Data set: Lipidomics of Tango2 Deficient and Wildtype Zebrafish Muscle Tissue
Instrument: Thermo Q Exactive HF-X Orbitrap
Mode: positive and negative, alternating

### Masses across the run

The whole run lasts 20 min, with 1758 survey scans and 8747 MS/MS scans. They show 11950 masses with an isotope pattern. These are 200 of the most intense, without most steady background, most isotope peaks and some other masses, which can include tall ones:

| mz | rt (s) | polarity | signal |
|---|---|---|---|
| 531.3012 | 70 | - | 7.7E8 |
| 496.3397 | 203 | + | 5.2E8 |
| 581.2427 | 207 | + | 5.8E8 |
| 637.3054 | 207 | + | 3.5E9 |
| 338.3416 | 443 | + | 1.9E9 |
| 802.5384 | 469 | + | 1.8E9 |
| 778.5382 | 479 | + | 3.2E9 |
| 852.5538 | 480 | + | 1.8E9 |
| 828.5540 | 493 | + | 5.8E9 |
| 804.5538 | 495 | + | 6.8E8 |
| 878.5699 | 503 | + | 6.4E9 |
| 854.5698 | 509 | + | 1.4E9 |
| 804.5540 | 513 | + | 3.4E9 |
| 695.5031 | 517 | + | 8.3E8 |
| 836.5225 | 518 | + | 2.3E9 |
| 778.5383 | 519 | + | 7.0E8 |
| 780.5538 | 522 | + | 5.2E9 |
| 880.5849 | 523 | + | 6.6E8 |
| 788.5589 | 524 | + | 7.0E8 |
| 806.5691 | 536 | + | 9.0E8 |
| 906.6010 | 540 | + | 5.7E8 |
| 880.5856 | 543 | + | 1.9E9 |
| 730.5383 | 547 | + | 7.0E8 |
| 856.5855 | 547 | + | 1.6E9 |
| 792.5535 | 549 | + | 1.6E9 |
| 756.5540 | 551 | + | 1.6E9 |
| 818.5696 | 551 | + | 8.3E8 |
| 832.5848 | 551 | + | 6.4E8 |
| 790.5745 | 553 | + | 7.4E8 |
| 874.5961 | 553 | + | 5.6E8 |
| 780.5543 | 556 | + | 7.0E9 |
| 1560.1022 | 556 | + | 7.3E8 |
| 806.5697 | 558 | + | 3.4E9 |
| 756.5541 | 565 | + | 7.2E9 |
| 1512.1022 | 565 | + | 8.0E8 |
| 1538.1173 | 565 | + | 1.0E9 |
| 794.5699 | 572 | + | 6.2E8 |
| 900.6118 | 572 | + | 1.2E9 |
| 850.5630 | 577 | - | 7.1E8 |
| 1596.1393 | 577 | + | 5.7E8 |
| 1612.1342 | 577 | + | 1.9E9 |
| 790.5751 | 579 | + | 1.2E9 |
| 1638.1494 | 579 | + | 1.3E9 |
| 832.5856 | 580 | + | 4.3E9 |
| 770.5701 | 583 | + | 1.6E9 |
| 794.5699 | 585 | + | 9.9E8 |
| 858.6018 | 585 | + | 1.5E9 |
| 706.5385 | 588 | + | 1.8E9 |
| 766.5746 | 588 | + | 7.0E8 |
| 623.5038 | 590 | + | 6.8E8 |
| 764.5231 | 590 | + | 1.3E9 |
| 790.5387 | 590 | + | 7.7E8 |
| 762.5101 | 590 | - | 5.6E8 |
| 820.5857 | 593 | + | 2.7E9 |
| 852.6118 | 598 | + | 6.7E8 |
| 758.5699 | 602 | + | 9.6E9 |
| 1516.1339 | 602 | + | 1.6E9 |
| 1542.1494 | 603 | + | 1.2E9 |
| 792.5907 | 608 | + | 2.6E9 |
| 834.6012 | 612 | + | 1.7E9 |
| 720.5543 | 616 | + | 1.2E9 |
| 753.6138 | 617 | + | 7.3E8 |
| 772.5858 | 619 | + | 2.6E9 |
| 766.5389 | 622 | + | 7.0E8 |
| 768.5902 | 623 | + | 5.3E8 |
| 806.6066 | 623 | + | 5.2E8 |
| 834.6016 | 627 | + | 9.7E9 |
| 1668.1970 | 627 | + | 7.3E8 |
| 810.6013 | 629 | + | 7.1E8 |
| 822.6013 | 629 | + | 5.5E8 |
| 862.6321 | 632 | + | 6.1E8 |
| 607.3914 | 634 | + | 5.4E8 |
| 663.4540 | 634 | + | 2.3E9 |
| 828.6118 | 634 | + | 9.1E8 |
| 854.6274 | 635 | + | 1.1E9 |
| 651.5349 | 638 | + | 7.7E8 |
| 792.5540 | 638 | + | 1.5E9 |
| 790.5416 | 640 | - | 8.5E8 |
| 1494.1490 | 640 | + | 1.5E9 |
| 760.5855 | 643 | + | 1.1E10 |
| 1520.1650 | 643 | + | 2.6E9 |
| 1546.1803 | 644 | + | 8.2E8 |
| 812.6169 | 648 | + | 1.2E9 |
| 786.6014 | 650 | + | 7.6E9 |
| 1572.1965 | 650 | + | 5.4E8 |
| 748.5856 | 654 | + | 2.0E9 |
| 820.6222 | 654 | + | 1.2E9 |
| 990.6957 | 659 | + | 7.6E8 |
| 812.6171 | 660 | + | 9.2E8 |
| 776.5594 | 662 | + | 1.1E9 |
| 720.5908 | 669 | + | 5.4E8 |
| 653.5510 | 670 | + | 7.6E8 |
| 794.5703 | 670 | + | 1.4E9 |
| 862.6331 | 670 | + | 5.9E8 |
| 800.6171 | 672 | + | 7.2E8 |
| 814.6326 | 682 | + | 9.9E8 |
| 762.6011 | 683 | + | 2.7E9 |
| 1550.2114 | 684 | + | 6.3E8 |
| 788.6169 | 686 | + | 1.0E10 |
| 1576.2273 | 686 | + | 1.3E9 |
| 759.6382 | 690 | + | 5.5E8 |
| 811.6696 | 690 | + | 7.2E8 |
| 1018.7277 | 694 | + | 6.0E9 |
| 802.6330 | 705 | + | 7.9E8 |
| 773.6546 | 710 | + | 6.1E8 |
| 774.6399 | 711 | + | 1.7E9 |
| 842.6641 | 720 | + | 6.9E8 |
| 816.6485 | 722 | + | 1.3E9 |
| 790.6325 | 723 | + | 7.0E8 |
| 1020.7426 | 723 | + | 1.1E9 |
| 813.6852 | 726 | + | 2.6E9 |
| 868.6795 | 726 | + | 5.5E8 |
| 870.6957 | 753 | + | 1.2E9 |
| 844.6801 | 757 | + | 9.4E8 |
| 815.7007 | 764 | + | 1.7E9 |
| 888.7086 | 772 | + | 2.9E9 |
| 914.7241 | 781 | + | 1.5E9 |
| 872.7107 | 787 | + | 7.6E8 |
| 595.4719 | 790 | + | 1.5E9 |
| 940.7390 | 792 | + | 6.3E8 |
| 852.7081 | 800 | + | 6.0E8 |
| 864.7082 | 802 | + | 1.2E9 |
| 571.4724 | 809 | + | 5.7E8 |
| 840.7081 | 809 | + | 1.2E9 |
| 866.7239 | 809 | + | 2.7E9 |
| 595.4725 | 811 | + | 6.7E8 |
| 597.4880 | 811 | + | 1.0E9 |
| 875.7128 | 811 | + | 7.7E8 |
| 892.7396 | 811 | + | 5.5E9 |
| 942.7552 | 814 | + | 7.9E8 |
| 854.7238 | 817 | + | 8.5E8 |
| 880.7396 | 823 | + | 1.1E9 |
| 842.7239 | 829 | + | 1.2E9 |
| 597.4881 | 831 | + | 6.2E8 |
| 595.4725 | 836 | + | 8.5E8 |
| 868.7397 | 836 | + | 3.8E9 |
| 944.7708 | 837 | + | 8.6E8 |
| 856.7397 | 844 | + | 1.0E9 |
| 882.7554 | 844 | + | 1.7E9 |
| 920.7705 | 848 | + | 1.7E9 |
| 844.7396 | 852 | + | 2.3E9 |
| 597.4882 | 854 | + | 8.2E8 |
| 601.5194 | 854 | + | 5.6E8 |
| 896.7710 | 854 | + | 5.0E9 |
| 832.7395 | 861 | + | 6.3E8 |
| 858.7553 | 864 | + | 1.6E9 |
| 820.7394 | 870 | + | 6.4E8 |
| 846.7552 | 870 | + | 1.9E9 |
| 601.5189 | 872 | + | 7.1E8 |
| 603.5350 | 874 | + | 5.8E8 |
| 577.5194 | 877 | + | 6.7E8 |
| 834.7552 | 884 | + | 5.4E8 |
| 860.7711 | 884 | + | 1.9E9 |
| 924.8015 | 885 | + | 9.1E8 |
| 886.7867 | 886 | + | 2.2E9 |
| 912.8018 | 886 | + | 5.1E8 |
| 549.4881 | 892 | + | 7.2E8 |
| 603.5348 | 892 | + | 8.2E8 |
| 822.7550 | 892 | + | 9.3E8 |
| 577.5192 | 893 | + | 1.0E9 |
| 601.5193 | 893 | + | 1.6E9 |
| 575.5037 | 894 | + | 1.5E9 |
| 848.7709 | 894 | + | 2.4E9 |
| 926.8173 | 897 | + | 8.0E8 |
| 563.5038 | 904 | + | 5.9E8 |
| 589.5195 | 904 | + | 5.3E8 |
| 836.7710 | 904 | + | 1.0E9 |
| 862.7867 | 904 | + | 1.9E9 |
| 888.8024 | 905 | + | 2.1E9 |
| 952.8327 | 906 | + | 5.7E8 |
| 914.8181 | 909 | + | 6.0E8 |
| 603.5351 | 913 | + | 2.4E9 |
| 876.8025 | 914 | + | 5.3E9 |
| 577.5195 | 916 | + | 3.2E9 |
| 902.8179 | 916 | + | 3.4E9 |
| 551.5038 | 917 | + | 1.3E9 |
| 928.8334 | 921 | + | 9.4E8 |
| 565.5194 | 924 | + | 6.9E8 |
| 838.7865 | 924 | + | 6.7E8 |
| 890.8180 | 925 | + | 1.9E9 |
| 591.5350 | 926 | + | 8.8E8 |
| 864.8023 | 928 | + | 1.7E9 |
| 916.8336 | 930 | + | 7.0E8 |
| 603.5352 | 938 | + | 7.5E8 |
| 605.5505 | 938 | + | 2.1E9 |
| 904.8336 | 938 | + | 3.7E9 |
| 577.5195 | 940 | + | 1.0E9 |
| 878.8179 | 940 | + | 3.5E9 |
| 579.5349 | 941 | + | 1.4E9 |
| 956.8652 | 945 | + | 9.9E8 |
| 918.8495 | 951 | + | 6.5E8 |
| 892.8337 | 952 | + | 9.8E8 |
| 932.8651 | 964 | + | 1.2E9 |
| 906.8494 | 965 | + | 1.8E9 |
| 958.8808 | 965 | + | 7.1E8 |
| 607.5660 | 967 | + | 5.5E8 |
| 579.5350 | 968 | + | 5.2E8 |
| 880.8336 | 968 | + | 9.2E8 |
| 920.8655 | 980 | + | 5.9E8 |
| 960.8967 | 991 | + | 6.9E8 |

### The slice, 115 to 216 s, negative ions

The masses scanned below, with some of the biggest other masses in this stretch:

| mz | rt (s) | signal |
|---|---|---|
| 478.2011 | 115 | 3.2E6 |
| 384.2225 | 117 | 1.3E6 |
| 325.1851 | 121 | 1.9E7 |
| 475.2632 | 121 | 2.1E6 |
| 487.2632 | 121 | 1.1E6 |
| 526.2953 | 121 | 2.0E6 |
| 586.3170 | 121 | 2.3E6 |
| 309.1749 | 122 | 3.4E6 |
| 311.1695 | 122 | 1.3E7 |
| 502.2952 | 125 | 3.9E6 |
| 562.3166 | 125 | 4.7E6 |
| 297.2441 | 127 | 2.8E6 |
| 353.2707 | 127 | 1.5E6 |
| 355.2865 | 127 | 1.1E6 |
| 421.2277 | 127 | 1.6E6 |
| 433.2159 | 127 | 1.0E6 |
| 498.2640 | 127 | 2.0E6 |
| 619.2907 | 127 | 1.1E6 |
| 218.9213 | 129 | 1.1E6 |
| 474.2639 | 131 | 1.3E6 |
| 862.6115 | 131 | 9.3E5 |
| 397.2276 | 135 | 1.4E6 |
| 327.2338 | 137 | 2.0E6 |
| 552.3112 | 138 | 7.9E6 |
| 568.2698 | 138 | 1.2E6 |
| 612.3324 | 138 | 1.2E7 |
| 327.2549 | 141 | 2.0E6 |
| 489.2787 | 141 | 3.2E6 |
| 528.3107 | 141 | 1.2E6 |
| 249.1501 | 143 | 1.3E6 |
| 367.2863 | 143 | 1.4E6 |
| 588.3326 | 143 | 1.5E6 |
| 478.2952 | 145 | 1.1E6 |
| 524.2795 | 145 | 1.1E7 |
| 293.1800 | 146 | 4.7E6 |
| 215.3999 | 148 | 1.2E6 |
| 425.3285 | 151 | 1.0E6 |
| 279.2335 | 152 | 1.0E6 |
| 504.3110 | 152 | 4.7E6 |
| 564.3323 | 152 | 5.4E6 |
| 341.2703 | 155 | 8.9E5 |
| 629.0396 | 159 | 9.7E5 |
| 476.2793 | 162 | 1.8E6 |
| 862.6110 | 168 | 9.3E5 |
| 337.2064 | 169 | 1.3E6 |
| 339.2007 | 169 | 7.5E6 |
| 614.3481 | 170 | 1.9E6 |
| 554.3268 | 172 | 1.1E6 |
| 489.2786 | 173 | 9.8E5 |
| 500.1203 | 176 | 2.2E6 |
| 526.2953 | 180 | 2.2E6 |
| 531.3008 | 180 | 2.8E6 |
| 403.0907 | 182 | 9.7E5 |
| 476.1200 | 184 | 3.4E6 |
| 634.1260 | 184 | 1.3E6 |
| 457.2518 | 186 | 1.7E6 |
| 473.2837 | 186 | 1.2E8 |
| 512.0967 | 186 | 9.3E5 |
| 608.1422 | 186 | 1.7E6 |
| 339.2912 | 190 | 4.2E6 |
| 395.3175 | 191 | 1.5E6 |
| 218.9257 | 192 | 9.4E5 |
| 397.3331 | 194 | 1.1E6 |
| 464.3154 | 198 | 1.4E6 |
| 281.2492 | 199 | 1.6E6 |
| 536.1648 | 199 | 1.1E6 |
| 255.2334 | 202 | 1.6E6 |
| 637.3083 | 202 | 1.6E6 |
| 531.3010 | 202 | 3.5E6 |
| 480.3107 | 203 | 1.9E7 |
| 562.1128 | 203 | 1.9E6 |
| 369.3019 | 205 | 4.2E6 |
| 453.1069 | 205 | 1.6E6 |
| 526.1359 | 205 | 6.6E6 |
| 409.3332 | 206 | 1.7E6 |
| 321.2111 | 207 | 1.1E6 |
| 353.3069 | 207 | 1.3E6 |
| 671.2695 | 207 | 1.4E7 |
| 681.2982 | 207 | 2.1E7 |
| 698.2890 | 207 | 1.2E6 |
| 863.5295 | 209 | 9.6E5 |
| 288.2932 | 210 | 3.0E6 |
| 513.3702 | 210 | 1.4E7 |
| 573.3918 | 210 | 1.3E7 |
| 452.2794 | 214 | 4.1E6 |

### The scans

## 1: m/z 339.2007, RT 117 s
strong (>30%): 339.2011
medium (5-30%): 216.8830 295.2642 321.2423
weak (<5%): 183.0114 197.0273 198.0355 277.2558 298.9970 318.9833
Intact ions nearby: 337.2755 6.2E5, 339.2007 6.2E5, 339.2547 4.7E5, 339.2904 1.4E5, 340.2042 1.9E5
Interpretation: Best ion formula, uncertain: C19H31O3S-. This spectrum alone may not be enough to confirm it.

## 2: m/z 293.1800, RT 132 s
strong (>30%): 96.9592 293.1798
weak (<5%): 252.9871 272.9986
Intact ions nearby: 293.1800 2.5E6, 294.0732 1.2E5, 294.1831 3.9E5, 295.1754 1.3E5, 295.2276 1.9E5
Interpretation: Ion C14H29O4S-, likely [M-H]- of C14H30O4S; structure open.

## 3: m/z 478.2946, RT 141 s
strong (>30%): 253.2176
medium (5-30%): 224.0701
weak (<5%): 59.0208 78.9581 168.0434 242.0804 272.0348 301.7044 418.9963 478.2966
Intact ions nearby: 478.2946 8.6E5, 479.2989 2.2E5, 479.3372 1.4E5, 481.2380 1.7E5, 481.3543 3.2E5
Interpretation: Ion C23H45NO7P-, likely [M-H]- of C23H46NO7P; structure open.
Ranked candidates for C23H46NO7P [M-H]-: CCCCCCC=CCCCCCCCC(=O)OCC(O)COP(=O)(O)OCCN(C)C (in silico) 15%; something else 85%
Peak assignments: m/z 224.0701 C7H15NO5P-; m/z 253.2176 C16H29O2-; m/z 478.2966 precursor

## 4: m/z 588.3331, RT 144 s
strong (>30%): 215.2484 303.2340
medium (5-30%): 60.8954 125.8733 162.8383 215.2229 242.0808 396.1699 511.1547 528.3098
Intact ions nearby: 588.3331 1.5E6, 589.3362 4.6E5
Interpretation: Level 3: LPC 20:4 | C28H50NO7P | [M+HCOO]-.
Peak assignments: m/z 242.0808 C7H17NO6P-; m/z 303.2340 C20H31O2-

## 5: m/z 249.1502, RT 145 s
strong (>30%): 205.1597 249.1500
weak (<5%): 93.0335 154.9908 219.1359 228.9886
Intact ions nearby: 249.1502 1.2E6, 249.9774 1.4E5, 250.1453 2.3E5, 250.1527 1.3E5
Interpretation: Ion C15H21O3-, likely [M-H]- of C15H22O3; structure open.
Peak assignments: m/z 205.1597 C14H21O-; m/z 249.1500 precursor

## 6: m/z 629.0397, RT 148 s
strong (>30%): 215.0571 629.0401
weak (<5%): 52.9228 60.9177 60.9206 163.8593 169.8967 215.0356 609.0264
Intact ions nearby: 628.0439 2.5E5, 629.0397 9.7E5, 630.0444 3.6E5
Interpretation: Tentative formulas, best first: C20H22O21P- 0.23.

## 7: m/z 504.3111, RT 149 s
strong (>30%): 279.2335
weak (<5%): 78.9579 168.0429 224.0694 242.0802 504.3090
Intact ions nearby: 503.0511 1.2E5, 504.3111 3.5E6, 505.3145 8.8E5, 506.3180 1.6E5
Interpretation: Ion C25H47NO7P-, likely [M-H]- of C25H48NO7P; structure open. Class: Glycerophospholipids.
Ranked candidates for C25H48NO7P [M-H]-: CCCCCC=CCC=CCCCCCCCC(=O)OCC(O)COP(=O)(O)OCCN(C)C (in silico) 13%; CCCCCC=CCC=CCCCCCCCC(=O)OC(CO)COP(=O)(O)OCCN(C)C 13%; something else 74%
Peak assignments: m/z 279.2335 C18H31O2-; m/z 504.3090 precursor

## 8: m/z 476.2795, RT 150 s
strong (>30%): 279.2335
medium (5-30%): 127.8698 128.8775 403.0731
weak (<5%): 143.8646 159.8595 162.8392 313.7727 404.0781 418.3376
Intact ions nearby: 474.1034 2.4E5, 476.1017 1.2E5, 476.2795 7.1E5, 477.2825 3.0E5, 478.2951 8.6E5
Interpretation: Tentative formulas, best first: C23H43NO7P- 0.22.

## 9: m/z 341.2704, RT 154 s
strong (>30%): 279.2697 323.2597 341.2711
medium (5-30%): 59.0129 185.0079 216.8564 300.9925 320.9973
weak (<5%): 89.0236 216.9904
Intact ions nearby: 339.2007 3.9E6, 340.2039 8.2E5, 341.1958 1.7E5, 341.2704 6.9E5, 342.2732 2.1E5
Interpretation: Ion C20H37O4-, likely [M-H]- of C20H38O4; structure open.
Ranked candidates for C20H38O4 [M-H]-: Eicosanedioic acid, O=C(O)CCCCCCCCCCCCCCCCCCC(=O)O 19%; something else 81%
Peak assignments: m/z 279.2697 C19H35O-; m/z 323.2597 C20H35O3-; m/z 341.2711 precursor

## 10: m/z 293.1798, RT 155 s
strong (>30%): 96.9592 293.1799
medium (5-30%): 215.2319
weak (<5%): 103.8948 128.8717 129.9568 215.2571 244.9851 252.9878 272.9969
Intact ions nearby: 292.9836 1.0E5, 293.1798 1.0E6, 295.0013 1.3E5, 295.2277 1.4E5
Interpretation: Ion C14H29O4S-, likely [M-H]- of C14H30O4S; structure open.

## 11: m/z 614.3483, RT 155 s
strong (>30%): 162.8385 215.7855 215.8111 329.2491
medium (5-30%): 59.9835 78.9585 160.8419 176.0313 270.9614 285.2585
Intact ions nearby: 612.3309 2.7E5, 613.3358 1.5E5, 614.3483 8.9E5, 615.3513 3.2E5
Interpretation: Ion formula C31H53NO9P-; adduct and structure open. This scan alone may not settle the call. Much of the strong signal is not assigned to this ion.

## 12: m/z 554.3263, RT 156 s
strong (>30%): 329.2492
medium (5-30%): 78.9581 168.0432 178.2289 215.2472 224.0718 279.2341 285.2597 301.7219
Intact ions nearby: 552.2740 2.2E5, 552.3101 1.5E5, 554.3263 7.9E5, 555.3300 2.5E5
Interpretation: Ion C29H49NO7P-, likely [M-H]- of C29H50NO7P; structure open. Class: Glycerophospholipids.
Ranked candidates for C29H50NO7P [M-H]-: CCCCCC=CCC=CCC=CCC=CCC=CCCC(=O)OCC(O)COP(=O)(O)OCCN(C)C (in silico) 19%; something else 81%
Peak assignments: m/z 168.0432 C4H11NO4P-; m/z 224.0718 C14H10NO2-; m/z 279.2341 C18H31O2-; m/z 285.2597 C21H33-; m/z 329.2492 C22H33O2-

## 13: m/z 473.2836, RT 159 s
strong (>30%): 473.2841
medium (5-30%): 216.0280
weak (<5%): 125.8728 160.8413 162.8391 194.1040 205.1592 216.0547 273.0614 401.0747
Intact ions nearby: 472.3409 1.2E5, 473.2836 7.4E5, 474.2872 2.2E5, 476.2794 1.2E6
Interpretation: Best ion formula, uncertain: C28H42O4P-. This scan alone may not settle the call.

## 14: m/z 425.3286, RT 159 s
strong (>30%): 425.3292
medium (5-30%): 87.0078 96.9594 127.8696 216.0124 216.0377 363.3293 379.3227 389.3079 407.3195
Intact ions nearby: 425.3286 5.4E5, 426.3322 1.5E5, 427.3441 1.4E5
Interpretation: Mass differences fit H2O to 407.3195, 2 H2O to 389.3079.

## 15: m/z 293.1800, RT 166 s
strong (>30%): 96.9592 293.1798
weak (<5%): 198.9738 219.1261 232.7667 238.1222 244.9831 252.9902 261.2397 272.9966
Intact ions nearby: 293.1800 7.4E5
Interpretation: Ion C14H29O4S-, likely [M-H]- of C14H30O4S; structure open.

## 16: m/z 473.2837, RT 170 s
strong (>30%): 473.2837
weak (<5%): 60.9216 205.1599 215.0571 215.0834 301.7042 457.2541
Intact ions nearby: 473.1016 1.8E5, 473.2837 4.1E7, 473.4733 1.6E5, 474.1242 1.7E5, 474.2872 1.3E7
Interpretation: Best ion formula, uncertain: C28H42O4P-. This scan alone may not settle the call.

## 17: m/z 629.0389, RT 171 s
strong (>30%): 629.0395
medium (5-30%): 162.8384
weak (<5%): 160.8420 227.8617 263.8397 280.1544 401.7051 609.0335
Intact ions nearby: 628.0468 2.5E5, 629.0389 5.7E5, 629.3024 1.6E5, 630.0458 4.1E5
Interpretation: Likely inorganic or metal-containing ion.

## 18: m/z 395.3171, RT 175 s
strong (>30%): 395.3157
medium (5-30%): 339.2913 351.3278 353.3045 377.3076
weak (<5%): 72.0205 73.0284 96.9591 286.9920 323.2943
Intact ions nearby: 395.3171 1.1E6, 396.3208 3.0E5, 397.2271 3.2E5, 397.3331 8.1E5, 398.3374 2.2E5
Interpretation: Mass differences fit H2O to 377.3076, CO2 to 351.3278.

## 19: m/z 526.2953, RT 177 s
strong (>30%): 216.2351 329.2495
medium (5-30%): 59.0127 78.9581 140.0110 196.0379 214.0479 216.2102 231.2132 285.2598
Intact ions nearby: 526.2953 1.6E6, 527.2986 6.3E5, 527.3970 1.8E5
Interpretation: [M-H]- of LPE 22:5, C27H46NO7P (rule-based lipid annotation).
Peak assignments: m/z 196.0379 C5H11NO5P-; m/z 216.2351 C13H30NO-; m/z 231.2132 C17H27-; m/z 285.2598 C21H33-; m/z 329.2495 C22H33O2-

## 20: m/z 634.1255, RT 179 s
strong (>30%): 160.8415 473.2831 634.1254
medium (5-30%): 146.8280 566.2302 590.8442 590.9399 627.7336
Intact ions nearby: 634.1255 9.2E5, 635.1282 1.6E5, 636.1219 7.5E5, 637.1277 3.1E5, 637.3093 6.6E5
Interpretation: Likely inorganic or metal-containing ion.

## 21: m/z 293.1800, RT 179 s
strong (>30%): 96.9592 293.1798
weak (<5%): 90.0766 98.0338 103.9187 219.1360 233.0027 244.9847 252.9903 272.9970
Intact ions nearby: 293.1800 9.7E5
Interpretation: Ion C14H29O4S-, likely [M-H]- of C14H30O4S; structure open.

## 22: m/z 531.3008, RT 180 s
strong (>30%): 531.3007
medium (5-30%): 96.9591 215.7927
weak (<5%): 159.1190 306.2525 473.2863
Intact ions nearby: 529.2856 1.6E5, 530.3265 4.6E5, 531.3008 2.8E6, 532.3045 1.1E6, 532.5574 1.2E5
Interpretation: Best ion formula, uncertain: C27H47O8S-.

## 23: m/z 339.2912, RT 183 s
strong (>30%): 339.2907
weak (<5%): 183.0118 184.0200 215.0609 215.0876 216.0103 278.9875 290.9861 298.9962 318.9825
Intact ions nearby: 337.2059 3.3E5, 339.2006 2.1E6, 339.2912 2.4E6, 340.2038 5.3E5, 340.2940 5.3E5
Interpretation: Best ion formula, uncertain: C21H39O3-. This scan alone may not settle the call. The spectrum may be mixed.

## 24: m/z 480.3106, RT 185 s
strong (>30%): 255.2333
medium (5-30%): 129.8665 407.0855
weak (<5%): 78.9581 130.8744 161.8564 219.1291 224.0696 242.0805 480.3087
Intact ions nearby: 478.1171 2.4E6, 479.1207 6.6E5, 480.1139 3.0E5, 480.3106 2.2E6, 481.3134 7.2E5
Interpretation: Ion C23H47NO7P-, likely [M-H]- of C23H48NO7P; structure open. Class: Glycerophospholipids.
Peak assignments: m/z 255.2333 C16H31O2-; m/z 480.3087 precursor

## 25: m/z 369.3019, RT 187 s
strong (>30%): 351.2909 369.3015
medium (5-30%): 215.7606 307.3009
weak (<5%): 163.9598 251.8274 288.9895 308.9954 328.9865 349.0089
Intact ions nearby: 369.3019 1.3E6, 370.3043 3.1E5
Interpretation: Tentative formulas, best first: C22H41O4- 0.93. If right, neutral C22H42O4, [M-H]-. Under C22H41O4-: fragments: 351.2909 C22H39O3-, 307.3009 C21H39O-.

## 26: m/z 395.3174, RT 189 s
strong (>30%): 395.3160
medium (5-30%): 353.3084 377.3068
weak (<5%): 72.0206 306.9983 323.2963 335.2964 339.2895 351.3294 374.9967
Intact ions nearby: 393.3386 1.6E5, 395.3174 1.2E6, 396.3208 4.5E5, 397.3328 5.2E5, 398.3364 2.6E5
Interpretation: Mass differences fit C2H2O to 353.3084, CO2 to 351.3294, C2H4O2 to 335.2964. Tentative formulas, best first: C24H43O4- 0.90. Under C24H43O4-: assigned ions: 377.3068 C24H41O3-, 353.3084 C22H41O3-, 351.3294 C23H43O2-, 335.2964 C22H39O2-, 323.2963 C21H39O2-.

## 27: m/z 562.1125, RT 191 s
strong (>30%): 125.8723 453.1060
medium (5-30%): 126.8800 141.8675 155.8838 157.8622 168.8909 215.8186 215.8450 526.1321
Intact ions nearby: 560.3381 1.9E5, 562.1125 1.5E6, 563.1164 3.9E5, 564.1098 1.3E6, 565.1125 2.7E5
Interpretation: Likely inorganic or metal-containing ion.

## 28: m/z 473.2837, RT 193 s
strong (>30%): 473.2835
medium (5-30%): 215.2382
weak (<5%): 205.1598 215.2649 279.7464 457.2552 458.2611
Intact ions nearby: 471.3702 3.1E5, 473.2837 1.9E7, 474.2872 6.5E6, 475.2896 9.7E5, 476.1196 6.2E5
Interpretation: Best ion formula, uncertain: C28H42O4P-. This scan alone may not settle the call.
Ranked candidates for C28H43O4P [M-H]-: CC(C)(C)CC(C)(C)c1ccc(OP(=O)(O)Oc2ccc(C(C)(C)CC(C)(C)C)cc2)cc1 28%; bis(2,4-ditert-butylphenyl) hydrogen phosphate, CC(C)(C)c1ccc(OP(=O)(O)Oc2ccc(C(C)(C)C)cc2C(C)(C)C)c(C(C)(C)C)c1 6%; bis(4-octylphenyl) hydrogen phosphate, CCCCCCCCc1ccc(OP(=O)(O)Oc2ccc(CCCCCCCC)cc2)cc1 5%; bis(2,3-dibutylphenyl) hydrogen phosphate, CCCCc1cccc(OP(=O)(O)Oc2cccc(CCCC)c2CCCC)c1CCCC 4%; bis(2,6-dibutylphenyl) hydrogen phosphate, CCCCc1cccc(CCCC)c1OP(=O)(O)Oc1c(CCCC)cccc1CCCC 3%; something else 54%
Peak assignments: m/z 205.1598 C14H21O-; m/z 215.2382 C14H31O-; m/z 458.2611 C27H39O4P-•; m/z 473.2835 precursor

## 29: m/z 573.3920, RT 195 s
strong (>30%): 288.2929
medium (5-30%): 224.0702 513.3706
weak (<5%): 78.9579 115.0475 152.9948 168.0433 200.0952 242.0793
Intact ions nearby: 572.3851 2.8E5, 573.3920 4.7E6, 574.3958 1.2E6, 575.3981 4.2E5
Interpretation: Tentative formulas, best first: C33H53N2O6- 0.38.

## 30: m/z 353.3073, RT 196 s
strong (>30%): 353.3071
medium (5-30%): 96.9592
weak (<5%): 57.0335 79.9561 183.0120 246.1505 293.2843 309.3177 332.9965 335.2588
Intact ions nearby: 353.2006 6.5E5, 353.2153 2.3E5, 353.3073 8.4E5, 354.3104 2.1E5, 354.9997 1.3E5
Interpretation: Ion C22H41O3-, likely [M-H]- of C22H42O3; structure open. The spectrum may be mixed.

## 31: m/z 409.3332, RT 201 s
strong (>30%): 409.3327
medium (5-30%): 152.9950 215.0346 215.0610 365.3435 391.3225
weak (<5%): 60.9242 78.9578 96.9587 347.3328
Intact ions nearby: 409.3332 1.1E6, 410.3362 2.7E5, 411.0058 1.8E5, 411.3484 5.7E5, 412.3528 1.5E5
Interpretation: Ion C25H45O4-, likely [M-H]- of C25H46O4; structure open. Class: Fatty Acyls.
Peak assignments: m/z 347.3328 C24H43O-; m/z 365.3435 C24H45O2-; m/z 391.3225 C25H43O3-; m/z 409.3327 precursor

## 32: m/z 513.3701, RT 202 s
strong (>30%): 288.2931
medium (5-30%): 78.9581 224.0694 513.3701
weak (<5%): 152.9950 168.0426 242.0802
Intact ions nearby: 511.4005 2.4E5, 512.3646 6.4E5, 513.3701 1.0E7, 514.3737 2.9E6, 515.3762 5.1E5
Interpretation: Tentative formulas, best first: C23H53N4O6S- 0.54.

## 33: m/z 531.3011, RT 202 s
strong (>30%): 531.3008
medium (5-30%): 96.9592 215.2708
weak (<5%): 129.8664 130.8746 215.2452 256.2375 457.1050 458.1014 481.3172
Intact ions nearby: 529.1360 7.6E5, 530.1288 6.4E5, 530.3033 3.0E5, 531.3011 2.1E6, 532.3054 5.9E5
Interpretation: Best ion formula, uncertain: C27H47O8S-.

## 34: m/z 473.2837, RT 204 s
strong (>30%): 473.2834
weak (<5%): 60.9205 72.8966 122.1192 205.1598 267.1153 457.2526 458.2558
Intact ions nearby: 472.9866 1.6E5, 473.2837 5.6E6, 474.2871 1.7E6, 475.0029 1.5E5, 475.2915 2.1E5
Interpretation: Best ion formula, uncertain: C28H42O4P-.
Peak assignments: m/z 205.1598 C14H21O-; m/z 457.2526 C27H38O4P-; m/z 473.2834 precursor

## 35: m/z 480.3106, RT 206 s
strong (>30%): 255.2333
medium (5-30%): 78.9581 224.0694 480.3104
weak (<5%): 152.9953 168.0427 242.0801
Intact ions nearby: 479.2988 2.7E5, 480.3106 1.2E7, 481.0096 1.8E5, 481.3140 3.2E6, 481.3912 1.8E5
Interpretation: Ion C23H47NO7P-, likely [M-H]- of C23H48NO7P; structure open.
Peak assignments: m/z 224.0694 C7H15NO5P-; m/z 255.2333 C16H31O2-; m/z 480.3104 precursor

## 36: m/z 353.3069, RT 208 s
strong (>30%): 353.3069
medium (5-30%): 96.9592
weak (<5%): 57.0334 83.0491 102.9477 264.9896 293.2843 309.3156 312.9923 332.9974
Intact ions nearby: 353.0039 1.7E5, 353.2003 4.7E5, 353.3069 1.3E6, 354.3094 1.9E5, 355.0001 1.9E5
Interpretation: Ion C22H41O3-, likely [M-H]- of C22H42O3; structure open.

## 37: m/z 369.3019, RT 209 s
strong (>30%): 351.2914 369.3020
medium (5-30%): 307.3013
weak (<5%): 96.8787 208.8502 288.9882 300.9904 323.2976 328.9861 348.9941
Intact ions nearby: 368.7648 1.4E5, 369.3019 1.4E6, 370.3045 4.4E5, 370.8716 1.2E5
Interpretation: [M-H]- of C22H42O4; a weak lead is Docosanedioate, O=C(O)CCCCCCCCCCCCCCCCCCCCC(=O)O or something close to it. Class: Fatty Acyls.
Peak assignments: m/z 307.3013 C21H39O-; m/z 351.2914 C22H39O3-; m/z 369.3020 precursor

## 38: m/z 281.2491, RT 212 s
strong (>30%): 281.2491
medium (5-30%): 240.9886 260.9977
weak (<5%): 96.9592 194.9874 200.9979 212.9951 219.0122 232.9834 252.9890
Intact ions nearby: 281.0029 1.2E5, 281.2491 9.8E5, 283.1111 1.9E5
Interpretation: Best ion formula, uncertain: C18H33O2-. Possibly formed in the source.

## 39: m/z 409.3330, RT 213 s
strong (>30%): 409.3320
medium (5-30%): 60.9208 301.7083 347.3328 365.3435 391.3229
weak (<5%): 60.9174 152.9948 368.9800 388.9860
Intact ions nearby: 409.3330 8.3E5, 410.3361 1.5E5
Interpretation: Ion C25H45O4-, likely [M-H]- of C25H46O4; structure open. This scan alone may not settle the call.
Peak assignments: m/z 347.3328 C24H43O-; m/z 365.3435 C24H45O2-; m/z 391.3229 C25H43O3-; m/z 409.3320 precursor

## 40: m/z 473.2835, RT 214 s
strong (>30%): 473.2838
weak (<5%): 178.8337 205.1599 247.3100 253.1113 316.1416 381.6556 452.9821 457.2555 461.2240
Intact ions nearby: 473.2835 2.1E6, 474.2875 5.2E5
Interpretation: Ion formula C28H42O4P-; adduct and structure open. This scan alone may not settle the call.

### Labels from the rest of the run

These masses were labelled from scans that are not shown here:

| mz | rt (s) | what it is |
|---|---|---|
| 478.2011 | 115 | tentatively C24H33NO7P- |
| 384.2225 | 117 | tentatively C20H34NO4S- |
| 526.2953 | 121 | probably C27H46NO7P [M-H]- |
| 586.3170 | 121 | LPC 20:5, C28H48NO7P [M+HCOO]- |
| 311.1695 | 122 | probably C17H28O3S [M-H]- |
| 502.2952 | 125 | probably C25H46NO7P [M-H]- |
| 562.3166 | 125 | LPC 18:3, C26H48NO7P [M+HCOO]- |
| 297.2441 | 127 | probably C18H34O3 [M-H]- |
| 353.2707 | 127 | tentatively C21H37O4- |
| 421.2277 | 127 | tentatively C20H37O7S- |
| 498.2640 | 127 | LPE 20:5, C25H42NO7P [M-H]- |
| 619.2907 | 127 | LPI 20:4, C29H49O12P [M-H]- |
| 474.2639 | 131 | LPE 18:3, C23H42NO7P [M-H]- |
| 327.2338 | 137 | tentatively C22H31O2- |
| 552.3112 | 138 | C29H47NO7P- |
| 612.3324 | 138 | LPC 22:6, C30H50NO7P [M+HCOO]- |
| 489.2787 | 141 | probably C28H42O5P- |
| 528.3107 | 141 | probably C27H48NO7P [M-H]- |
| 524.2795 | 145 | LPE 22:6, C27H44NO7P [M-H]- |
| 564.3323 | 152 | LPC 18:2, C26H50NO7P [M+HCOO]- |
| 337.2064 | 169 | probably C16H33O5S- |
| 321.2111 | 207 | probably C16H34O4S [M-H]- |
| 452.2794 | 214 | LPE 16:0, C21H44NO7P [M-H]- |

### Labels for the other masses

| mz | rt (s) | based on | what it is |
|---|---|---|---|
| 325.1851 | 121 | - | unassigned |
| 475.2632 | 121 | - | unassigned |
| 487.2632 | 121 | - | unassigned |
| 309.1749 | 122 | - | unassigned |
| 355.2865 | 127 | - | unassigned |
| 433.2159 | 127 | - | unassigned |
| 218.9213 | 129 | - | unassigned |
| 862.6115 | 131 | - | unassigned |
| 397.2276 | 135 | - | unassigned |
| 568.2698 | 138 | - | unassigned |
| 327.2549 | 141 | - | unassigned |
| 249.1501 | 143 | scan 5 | probably C15H22O3 [M-H]- |
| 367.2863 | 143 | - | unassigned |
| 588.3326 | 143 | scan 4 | LPC 20:4, C28H50NO7P [M+HCOO]- |
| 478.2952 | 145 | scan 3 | probably C23H46NO7P [M-H]- |
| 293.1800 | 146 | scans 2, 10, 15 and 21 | probably C14H30O4S [M-H]- |
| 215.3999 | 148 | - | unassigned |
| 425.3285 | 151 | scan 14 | unassigned |
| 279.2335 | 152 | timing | probably an in-source fragment of the molecule that gives 504.3110 (C25H48NO7P) |
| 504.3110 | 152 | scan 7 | probably C25H48NO7P [M-H]- |
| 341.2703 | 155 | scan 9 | probably C20H38O4 [M-H]- |
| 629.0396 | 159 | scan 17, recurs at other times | probably an inorganic or metal-containing ion (perhaps background, or a peak's tail) |
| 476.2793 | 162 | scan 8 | unassigned |
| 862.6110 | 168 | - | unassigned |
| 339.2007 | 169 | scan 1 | tentatively C19H31O3S- |
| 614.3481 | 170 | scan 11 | probably C31H53NO9P- (the spectrum may be mixed) |
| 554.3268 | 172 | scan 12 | probably C29H50NO7P [M-H]- |
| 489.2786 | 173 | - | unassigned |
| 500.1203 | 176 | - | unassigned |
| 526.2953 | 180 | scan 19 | LPE 22:5, C27H46NO7P [M-H]- |
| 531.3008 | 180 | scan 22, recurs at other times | tentatively C27H47O8S- (perhaps background, or a peak's tail) |
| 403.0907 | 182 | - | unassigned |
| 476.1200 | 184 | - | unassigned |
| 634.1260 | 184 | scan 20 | probably an inorganic or metal-containing ion |
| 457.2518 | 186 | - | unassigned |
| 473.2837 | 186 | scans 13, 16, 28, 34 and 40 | tentatively C28H42O4P- |
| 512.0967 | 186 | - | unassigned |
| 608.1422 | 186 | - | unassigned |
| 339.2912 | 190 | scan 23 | tentatively C21H39O3- (the spectrum may be mixed) |
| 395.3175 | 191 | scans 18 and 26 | unassigned |
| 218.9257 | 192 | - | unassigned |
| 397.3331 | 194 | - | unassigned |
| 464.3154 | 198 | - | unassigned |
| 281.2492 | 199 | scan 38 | tentatively C18H33O2- |
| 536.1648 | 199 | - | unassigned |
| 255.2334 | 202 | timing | probably an in-source fragment of the molecule that gives 480.3107 (C23H48NO7P) |
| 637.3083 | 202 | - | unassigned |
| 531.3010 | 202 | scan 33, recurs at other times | tentatively C27H47O8S- (perhaps background, or a peak's tail) |
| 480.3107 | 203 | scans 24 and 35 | probably C23H48NO7P [M-H]- |
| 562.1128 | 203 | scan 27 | probably an inorganic or metal-containing ion |
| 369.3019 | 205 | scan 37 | tentatively Docosanedioate or an isomer, C22H42O4 [M-H]- |
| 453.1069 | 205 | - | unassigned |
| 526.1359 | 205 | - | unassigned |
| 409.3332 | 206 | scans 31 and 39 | probably C25H46O4 [M-H]- |
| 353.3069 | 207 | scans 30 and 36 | probably C22H42O3 [M-H]- (the spectrum may be mixed) |
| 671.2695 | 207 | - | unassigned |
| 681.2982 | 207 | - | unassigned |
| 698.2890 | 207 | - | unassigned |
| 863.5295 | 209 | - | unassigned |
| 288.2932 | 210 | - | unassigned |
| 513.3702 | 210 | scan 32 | unassigned |
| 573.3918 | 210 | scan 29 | unassigned |

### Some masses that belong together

- At 152 s, 2 masses probably come from one molecule, C25H48NO7P: 504.3110 [M-H]- and 279.2335 fragment.
- At 203 s, 2 masses probably come from one molecule, C23H48NO7P: 480.3107 [M-H]- and 255.2334 fragment.